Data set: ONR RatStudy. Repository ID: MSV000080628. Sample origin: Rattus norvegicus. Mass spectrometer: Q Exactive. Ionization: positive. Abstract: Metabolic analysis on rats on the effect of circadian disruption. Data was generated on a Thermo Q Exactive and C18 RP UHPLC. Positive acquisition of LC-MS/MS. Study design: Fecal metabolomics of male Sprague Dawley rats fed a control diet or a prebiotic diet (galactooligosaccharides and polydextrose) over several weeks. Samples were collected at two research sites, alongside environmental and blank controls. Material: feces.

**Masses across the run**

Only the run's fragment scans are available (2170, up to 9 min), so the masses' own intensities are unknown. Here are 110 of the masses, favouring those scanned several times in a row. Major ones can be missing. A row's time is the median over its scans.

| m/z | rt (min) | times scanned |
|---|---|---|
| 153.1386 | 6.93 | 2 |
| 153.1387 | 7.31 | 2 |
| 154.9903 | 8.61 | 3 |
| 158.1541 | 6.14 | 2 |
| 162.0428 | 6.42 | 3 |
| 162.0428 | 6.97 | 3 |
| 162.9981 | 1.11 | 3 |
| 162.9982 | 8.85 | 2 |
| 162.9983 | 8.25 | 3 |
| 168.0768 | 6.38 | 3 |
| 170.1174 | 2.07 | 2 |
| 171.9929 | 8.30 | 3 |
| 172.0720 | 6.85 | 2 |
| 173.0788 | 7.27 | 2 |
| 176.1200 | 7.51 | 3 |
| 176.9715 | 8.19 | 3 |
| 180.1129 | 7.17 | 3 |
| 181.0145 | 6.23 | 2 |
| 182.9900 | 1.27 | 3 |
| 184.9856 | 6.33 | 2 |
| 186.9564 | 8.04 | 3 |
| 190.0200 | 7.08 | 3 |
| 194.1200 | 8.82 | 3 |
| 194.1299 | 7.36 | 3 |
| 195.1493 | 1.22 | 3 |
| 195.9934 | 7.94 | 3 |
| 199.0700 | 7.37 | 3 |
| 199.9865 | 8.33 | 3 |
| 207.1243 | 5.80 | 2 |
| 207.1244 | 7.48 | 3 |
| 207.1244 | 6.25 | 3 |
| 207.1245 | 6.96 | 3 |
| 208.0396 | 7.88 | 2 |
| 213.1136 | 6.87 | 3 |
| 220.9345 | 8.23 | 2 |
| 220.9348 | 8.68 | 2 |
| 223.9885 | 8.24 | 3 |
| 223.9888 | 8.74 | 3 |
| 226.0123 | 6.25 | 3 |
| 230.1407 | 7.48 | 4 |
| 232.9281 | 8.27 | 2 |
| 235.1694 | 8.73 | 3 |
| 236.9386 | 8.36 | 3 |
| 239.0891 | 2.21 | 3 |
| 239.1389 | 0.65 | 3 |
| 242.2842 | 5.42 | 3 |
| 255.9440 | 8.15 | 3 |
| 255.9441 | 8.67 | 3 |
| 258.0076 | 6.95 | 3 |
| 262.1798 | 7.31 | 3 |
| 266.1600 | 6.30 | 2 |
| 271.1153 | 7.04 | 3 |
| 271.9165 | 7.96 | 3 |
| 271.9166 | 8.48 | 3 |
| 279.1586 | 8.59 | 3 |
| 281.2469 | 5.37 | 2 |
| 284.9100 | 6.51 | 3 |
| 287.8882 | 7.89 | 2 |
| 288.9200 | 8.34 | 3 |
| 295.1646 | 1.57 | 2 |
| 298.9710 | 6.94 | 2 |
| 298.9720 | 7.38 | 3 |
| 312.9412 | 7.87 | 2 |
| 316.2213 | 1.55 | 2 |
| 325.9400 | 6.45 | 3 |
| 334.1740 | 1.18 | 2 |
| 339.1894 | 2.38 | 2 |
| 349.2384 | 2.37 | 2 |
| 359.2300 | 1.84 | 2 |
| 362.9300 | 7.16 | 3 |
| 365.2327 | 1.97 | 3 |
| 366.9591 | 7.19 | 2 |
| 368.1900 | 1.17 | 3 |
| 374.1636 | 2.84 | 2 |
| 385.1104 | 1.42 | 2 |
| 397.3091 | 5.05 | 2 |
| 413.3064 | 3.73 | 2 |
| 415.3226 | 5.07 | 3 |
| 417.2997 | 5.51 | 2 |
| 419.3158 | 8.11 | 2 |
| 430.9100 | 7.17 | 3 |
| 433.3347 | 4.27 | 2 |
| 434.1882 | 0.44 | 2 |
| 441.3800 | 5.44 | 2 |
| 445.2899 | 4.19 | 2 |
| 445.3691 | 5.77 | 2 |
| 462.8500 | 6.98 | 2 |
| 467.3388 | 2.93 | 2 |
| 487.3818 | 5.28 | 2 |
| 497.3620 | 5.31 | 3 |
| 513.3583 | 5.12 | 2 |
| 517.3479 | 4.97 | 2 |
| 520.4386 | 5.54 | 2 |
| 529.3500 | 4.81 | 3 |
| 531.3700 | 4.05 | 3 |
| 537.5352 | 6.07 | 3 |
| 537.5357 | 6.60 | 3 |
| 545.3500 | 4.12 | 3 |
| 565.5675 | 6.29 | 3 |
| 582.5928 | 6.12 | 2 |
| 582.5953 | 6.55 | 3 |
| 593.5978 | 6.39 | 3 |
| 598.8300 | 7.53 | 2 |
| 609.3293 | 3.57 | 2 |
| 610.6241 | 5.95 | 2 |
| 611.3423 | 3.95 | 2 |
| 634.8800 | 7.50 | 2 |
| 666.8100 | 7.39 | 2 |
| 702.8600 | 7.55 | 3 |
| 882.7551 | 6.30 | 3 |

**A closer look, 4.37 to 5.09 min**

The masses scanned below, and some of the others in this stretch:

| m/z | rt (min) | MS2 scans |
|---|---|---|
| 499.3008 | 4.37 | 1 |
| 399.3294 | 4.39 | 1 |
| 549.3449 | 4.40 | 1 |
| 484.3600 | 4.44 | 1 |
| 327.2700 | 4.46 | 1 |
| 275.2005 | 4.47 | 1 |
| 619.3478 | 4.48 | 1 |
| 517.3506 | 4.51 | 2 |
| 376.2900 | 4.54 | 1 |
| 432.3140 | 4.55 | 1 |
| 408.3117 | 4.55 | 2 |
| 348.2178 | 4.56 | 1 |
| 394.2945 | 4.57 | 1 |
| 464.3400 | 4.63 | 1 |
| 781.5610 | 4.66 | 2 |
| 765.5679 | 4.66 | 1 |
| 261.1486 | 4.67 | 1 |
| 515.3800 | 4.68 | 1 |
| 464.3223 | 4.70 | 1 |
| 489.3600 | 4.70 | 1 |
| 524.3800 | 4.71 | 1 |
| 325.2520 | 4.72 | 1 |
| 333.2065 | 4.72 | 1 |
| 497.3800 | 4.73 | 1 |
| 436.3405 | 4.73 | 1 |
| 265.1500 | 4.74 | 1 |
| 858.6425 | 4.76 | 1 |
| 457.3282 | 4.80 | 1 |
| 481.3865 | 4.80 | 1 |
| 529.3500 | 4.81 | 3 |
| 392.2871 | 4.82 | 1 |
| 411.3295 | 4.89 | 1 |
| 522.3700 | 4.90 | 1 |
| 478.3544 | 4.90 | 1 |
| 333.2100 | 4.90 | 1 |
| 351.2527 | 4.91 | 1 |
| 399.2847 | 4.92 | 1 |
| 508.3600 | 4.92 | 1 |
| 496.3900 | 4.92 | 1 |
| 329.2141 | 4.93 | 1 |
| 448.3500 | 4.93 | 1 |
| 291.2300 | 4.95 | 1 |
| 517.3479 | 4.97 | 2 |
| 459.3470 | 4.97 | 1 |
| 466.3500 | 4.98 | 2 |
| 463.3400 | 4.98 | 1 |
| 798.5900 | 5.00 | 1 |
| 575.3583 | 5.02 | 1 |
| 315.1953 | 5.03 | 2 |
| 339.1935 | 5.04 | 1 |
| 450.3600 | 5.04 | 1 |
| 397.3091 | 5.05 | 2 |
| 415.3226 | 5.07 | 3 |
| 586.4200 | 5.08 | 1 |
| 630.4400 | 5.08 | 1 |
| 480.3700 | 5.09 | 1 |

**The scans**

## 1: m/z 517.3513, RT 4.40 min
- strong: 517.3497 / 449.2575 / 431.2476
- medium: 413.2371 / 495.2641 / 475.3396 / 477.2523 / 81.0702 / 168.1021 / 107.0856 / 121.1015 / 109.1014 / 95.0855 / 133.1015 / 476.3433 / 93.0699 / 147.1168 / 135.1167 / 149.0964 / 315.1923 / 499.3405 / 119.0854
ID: Composition C29H50NaO6+; not identified further. A better scan would help confirm this.

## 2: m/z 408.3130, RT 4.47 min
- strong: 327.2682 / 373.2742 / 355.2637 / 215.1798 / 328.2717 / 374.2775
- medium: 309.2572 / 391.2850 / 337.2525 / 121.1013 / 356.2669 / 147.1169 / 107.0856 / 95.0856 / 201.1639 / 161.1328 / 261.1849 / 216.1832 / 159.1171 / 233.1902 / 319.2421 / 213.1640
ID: Assigned ions: 373.2742 C24H37O3+, 355.2637 C24H35O2+, 327.2682 C23H35O+. [M+NH4]+ of C24H38O4; probably 12-Ketolithocholic acid, CC(CCC(=O)O)C1CCC2C3CCC4CC(O)CCC4(C)C3CC(=O)C12C or a near isomer. (p = 0.77). Likely class: Steroids and steroid derivatives.
Structure candidates for C24H38O4 [M+NH4]+, most likely first:
12-Ketolithocholic acid, CC(CCC(=O)O)C1CCC2C3CCC4CC(O)CCC4(C)C3CC(=O)C12C (9%)
3a,7k-chenodeoxy-cholic-acid, CC(CCC(=O)O)C1CCC2C3C(=O)CC4CC(O)CCC4(C)C3CCC12C (4%)
other (87%)

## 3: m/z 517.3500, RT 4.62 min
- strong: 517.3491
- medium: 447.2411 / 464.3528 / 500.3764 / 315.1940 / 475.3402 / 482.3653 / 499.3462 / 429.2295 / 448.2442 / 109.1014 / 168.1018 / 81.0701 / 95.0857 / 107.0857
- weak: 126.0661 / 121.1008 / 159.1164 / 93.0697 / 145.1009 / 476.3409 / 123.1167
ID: Likely formula C29H50O6 ([M+Na]+, ion C29H50NaO6+). A better scan would help confirm this. (p = 0.88).
Structure candidates for C29H50O6 [M+Na]+, most likely first:
28-homobrassinolide, CCC(C(C)C)C(O)C(O)C(C)C1CCC2C3COC(=O)C4CC(O)C(O)CC4(C)C3CCC12C (9%)
CC(C(O)C(O)C(C)C(C)(C)C)C1CCC2C3COC(=O)C4CC(O)C(O)CC4(C)C3CCC12C (4%)
other (87%)

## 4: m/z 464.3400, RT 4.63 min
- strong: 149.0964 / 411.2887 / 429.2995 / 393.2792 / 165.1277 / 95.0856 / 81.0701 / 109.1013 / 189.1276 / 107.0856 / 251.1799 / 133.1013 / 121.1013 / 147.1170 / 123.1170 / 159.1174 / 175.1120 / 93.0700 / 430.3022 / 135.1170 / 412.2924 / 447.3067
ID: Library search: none. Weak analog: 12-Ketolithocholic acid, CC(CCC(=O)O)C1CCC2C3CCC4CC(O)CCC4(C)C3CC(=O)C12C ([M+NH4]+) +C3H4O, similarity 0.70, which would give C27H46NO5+. Candidate ion formulas, none certain: C27H46NO5+ 0.30. Fragments with one fitting formula: 133.1013 C10H13+, 109.1013 C8H13+, 107.0856 C8H11+, 95.0856 C7H11+, 81.0701 C6H9+.

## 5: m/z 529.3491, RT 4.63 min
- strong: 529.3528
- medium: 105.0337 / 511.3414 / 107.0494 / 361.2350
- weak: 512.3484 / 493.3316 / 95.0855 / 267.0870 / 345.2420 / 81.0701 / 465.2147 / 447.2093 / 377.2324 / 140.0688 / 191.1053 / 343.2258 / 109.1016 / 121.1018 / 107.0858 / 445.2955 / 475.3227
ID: Assigned product ions: 511.3414 C30H48NaO5+, 107.0494 C7H7O+, 105.0337 C7H5O+. Likely formula C30H50O6 ([M+Na]+, ion C30H50NaO6+). (p = 0.96)

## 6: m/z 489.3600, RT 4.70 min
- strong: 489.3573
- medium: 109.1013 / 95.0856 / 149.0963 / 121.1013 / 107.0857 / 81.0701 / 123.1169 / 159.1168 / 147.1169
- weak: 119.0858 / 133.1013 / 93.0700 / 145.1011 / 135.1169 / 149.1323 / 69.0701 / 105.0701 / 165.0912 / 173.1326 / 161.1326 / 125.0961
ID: Assigned product ions: 149.0963 C10H13O+, 109.1013 C8H13+, 95.0856 C7H11+. Composition C30H49O5+; not identified further. (p = 0.99)

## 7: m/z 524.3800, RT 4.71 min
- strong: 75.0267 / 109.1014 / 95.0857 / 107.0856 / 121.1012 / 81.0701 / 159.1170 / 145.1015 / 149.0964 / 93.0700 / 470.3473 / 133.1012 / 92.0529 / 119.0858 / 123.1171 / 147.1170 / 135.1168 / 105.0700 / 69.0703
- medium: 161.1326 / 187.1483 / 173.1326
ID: Assigned product ions: 109.1014 C8H13+, 107.0856 C8H11+, 95.0857 C7H11+, 75.0267 C3H7S+. Likely formula C30H53NO4S ([M+H]+, ion C30H54NO4S+). (p = 0.95). Likely class: Steroids and steroid derivatives.
Structure candidates for C30H53NO4S [M+H]+, most likely first:
CSCCNC(=O)C(C)CCCC(C)C1CCC2C3C(O)CC4CC(O)CCC4(C)C3CC(O)C12C (in silico) (22%)
other (78%)

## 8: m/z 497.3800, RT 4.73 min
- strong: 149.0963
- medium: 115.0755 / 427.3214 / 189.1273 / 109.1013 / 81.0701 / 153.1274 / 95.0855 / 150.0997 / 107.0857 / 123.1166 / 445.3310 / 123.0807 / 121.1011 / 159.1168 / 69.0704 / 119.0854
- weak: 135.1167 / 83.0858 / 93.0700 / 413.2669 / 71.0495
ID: Assigned product ions: 427.3214 C28H43O3+, 189.1273 C13H17O+, 149.0963 C10H13O+, 115.0755 C6H11O2+, 109.1013 C8H13+, 81.0701 C6H9+. Best ion formula, uncertain: C29H53O6+. (p = 0.59)

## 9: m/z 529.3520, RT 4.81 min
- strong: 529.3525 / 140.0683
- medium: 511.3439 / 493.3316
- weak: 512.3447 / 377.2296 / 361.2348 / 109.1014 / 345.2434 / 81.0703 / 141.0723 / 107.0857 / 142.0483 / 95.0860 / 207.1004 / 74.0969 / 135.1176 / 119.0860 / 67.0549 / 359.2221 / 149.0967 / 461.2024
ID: Fragment formulas: 377.2296 C20H34NaO5+, 361.2348 C20H34NaO4+, 109.1014 C8H13+. Likely formula C30H50O6 ([M+Na]+, ion C30H50NaO6+).

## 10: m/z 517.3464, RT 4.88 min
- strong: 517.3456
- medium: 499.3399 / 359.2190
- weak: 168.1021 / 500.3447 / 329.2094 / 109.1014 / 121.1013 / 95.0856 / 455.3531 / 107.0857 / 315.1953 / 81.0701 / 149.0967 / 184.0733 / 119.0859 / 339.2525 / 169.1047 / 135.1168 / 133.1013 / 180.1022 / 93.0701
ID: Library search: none. Formula: undetermined. Fragments with one fitting formula: 121.1013 C9H13+, 109.1014 C8H13+, 107.0857 C8H11+, 95.0856 C7H11+, 81.0701 C6H9+.

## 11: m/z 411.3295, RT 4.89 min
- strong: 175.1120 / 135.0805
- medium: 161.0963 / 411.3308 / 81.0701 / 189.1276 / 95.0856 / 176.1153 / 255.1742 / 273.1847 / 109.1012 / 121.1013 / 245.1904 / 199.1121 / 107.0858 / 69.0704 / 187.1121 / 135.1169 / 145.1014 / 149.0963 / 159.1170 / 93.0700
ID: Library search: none. Formula: undetermined. Fragments with one fitting formula: 121.1013 C9H13+, 109.1012 C8H13+, 107.0858 C8H11+, 95.0856 C7H11+, 81.0701 C6H9+.

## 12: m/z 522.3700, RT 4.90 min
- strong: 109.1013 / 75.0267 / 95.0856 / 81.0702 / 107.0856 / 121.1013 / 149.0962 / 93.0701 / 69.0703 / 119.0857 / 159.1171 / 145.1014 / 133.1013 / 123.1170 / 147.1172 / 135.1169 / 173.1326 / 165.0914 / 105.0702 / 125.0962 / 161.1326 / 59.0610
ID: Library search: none. Formula: undetermined. Fragments with one fitting formula: 121.1013 C9H13+, 109.1013 C8H13+, 107.0856 C8H11+, 95.0856 C7H11+, 81.0702 C6H9+.

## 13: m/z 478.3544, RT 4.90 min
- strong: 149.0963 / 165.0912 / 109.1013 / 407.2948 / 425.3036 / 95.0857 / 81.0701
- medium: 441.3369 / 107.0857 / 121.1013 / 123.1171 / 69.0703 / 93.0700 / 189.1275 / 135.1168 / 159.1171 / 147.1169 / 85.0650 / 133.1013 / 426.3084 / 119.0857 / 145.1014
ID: Best ion formula, uncertain: C28H48NO5+. Another ion of the same compound would help confirm this. (p = 0.79)

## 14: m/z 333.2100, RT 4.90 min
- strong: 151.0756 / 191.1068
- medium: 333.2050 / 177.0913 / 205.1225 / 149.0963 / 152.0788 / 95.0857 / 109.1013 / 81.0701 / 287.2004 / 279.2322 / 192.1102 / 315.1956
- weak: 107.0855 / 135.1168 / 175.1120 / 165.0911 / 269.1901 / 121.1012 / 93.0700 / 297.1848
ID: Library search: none. Candidate ion formulas, none certain: C17H33O4S+ 0.11. Fragments with one fitting formula: 109.1013 C8H13+, 95.0857 C7H11+, 81.0701 C6H9+.

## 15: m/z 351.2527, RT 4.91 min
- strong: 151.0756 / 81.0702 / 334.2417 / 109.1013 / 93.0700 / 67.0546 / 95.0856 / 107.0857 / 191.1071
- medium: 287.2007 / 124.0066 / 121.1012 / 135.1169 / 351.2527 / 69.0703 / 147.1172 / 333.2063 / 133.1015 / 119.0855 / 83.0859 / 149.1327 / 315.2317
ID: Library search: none. Formula: undetermined. Neutral losses: 2 H2O to 315.2317. Fragments with one fitting formula: 109.1013 C8H13+, 95.0856 C7H11+, 93.0700 C7H9+, 81.0702 C6H9+, 67.0546 C5H7+.

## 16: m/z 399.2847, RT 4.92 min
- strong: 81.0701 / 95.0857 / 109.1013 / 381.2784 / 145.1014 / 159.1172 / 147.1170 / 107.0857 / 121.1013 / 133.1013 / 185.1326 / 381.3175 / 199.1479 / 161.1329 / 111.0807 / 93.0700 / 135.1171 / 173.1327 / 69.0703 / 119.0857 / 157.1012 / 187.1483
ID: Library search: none. Candidate ion formulas, none certain: C21H39N2O5+ 0.29. Fragments with one fitting formula: 159.1172 C12H15+, 145.1014 C11H13+, 109.1013 C8H13+, 95.0857 C7H11+, 81.0701 C6H9+.

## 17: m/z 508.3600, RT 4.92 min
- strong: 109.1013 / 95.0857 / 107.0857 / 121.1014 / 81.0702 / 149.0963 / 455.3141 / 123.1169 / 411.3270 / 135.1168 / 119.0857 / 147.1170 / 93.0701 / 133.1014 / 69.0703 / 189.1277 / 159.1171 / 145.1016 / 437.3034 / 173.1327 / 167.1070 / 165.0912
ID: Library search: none. Formula: undetermined. Fragments with one fitting formula: 121.1014 C9H13+, 109.1013 C8H13+, 107.0857 C8H11+, 95.0857 C7H11+, 81.0702 C6H9+.

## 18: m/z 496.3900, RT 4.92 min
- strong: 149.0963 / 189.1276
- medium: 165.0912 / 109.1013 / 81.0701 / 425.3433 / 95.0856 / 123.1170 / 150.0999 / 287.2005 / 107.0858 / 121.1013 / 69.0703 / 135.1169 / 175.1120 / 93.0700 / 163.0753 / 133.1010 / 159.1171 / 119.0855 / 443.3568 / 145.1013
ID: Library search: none. Candidate ion formulas, none certain: C31H50N3O2+ 0.16. Fragments with one fitting formula: 123.1170 C9H15+, 109.1013 C8H13+, 107.0858 C8H11+, 95.0856 C7H11+, 81.0701 C6H9+.

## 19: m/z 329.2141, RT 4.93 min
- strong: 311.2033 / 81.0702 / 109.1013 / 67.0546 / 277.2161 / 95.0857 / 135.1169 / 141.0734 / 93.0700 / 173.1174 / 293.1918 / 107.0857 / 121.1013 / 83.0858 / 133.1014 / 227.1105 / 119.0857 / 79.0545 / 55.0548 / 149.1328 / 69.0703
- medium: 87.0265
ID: Fragments: 311.2033 C18H28FO3+, 81.0702 C6H9+. Precursor ion composition C18H30FO4+; no structure assigned.

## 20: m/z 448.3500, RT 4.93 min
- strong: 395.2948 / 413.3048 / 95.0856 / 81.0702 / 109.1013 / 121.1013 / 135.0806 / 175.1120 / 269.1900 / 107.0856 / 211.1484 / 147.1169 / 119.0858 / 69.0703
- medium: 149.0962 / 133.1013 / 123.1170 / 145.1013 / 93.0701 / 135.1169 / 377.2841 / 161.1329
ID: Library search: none. Formula: undetermined. Fragments with one fitting formula: 121.1013 C9H13+, 109.1013 C8H13+, 107.0856 C8H11+, 95.0856 C7H11+, 81.0702 C6H9+.

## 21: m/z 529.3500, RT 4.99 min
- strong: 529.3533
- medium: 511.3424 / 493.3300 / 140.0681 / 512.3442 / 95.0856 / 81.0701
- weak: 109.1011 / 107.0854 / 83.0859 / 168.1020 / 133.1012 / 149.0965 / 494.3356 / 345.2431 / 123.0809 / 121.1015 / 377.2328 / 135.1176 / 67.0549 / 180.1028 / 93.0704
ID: Likely formula C30H50O6 ([M+Na]+, ion C30H50NaO6+). (p = 0.96).
Structure candidates for C30H50O6 [M+Na]+, most likely first:
CC(=CC1C(C(C)=CCC(O)CC(O)C(C)CC(C)C)C(C)=CC2(C)C(O)CC(O)C(C)C12)C(=O)O (in silico) (5%)
Levantilide B, CCC(=O)CCCC1OC(=O)C=CC=CCC(O)CC(O)C(C)C(O)C(C)CC(C)=CC(C)CC1C (3%)
CC(=CC1C(C(C)=CCC(O)CC(O)C(C)CC(C)C)C(C)=CC2(C)C(O)C(O)CC(C)C12)C(=O)O (in silico) (3%)
other (89%)

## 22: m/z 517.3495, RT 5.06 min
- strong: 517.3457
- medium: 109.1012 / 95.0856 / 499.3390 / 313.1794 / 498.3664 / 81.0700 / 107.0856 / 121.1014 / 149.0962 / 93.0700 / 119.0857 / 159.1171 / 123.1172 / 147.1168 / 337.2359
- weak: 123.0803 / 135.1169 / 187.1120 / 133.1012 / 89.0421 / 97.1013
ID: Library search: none. Candidate ion formulas, none certain: C29H50NaO6+ 0.23. Neutral losses: H2O to 499.3390. Fragments with one fitting formula: 121.1014 C9H13+, 109.1012 C8H13+, 107.0856 C8H11+, 95.0856 C7H11+, 81.0700 C6H9+.

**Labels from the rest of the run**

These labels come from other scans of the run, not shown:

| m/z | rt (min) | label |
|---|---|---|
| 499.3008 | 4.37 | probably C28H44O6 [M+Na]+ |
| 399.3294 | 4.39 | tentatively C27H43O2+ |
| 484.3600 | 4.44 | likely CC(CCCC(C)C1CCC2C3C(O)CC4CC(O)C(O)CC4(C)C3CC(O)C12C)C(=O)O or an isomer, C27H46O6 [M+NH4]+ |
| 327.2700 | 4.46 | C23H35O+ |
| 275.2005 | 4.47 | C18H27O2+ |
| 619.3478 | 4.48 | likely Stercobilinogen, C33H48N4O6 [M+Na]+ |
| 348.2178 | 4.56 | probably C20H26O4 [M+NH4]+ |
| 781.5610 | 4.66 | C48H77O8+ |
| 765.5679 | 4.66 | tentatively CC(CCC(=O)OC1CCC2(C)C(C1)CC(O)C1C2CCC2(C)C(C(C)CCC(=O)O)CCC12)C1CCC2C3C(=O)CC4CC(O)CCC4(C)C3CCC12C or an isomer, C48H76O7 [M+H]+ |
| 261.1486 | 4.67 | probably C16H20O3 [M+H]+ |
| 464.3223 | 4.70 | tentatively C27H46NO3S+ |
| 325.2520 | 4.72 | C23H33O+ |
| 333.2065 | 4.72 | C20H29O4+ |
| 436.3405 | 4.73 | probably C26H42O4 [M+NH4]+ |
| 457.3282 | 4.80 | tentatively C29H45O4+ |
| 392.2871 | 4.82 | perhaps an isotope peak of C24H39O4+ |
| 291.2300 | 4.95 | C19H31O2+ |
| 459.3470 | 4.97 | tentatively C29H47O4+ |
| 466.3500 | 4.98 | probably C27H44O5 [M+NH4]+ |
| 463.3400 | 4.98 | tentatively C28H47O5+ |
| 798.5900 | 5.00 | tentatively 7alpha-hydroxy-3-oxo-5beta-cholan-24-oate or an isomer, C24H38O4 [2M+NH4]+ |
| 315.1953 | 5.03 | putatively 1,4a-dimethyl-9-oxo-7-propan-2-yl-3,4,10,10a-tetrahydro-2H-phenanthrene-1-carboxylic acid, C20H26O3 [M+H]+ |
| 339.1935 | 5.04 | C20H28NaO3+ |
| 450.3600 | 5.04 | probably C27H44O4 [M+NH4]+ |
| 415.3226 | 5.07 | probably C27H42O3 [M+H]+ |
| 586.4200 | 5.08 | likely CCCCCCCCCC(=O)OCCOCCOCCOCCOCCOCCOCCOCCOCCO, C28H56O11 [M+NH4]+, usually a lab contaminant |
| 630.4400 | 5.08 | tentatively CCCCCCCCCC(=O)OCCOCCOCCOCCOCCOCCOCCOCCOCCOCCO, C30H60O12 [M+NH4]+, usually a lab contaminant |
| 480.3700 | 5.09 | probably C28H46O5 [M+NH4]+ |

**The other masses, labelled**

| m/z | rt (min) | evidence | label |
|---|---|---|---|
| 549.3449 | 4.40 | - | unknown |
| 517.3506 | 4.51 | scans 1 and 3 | probably C29H50O6 [M+Na]+ |
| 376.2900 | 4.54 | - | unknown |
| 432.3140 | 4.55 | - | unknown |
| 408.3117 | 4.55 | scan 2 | likely 12-Ketolithocholic acid or an isomer, C24H38O4 [M+NH4]+ |
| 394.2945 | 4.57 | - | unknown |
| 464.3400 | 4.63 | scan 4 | unknown |
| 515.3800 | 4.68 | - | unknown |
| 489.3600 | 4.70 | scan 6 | C30H49O5+ |
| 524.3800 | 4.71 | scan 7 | probably C30H53NO4S [M+H]+ |
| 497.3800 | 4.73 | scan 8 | tentatively C29H53O6+ |
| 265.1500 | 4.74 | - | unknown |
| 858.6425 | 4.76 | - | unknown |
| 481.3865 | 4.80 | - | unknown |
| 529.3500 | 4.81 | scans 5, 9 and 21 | probably C30H50O6 [M+Na]+ |
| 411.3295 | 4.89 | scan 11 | unknown |
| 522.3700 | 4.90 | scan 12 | unknown |
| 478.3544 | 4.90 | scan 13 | tentatively C28H48NO5+ |
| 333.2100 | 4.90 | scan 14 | unknown |
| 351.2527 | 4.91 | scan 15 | unknown |
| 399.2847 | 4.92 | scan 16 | unknown |
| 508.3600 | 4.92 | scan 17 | unknown |
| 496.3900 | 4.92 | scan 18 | unknown |
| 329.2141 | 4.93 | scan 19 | C18H30FO4+ |
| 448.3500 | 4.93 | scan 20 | unknown |
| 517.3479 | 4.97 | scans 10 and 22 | unknown |
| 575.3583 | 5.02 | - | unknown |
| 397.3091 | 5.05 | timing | probably [M+H-H2O]+ of the molecule that gives 415.3226 (C27H42O3) |

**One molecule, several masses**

- At 5.07 min, 2 masses probably come from one molecule, C27H42O3: 415.3226 [M+H]+ and 397.3091 [M+H-H2O]+.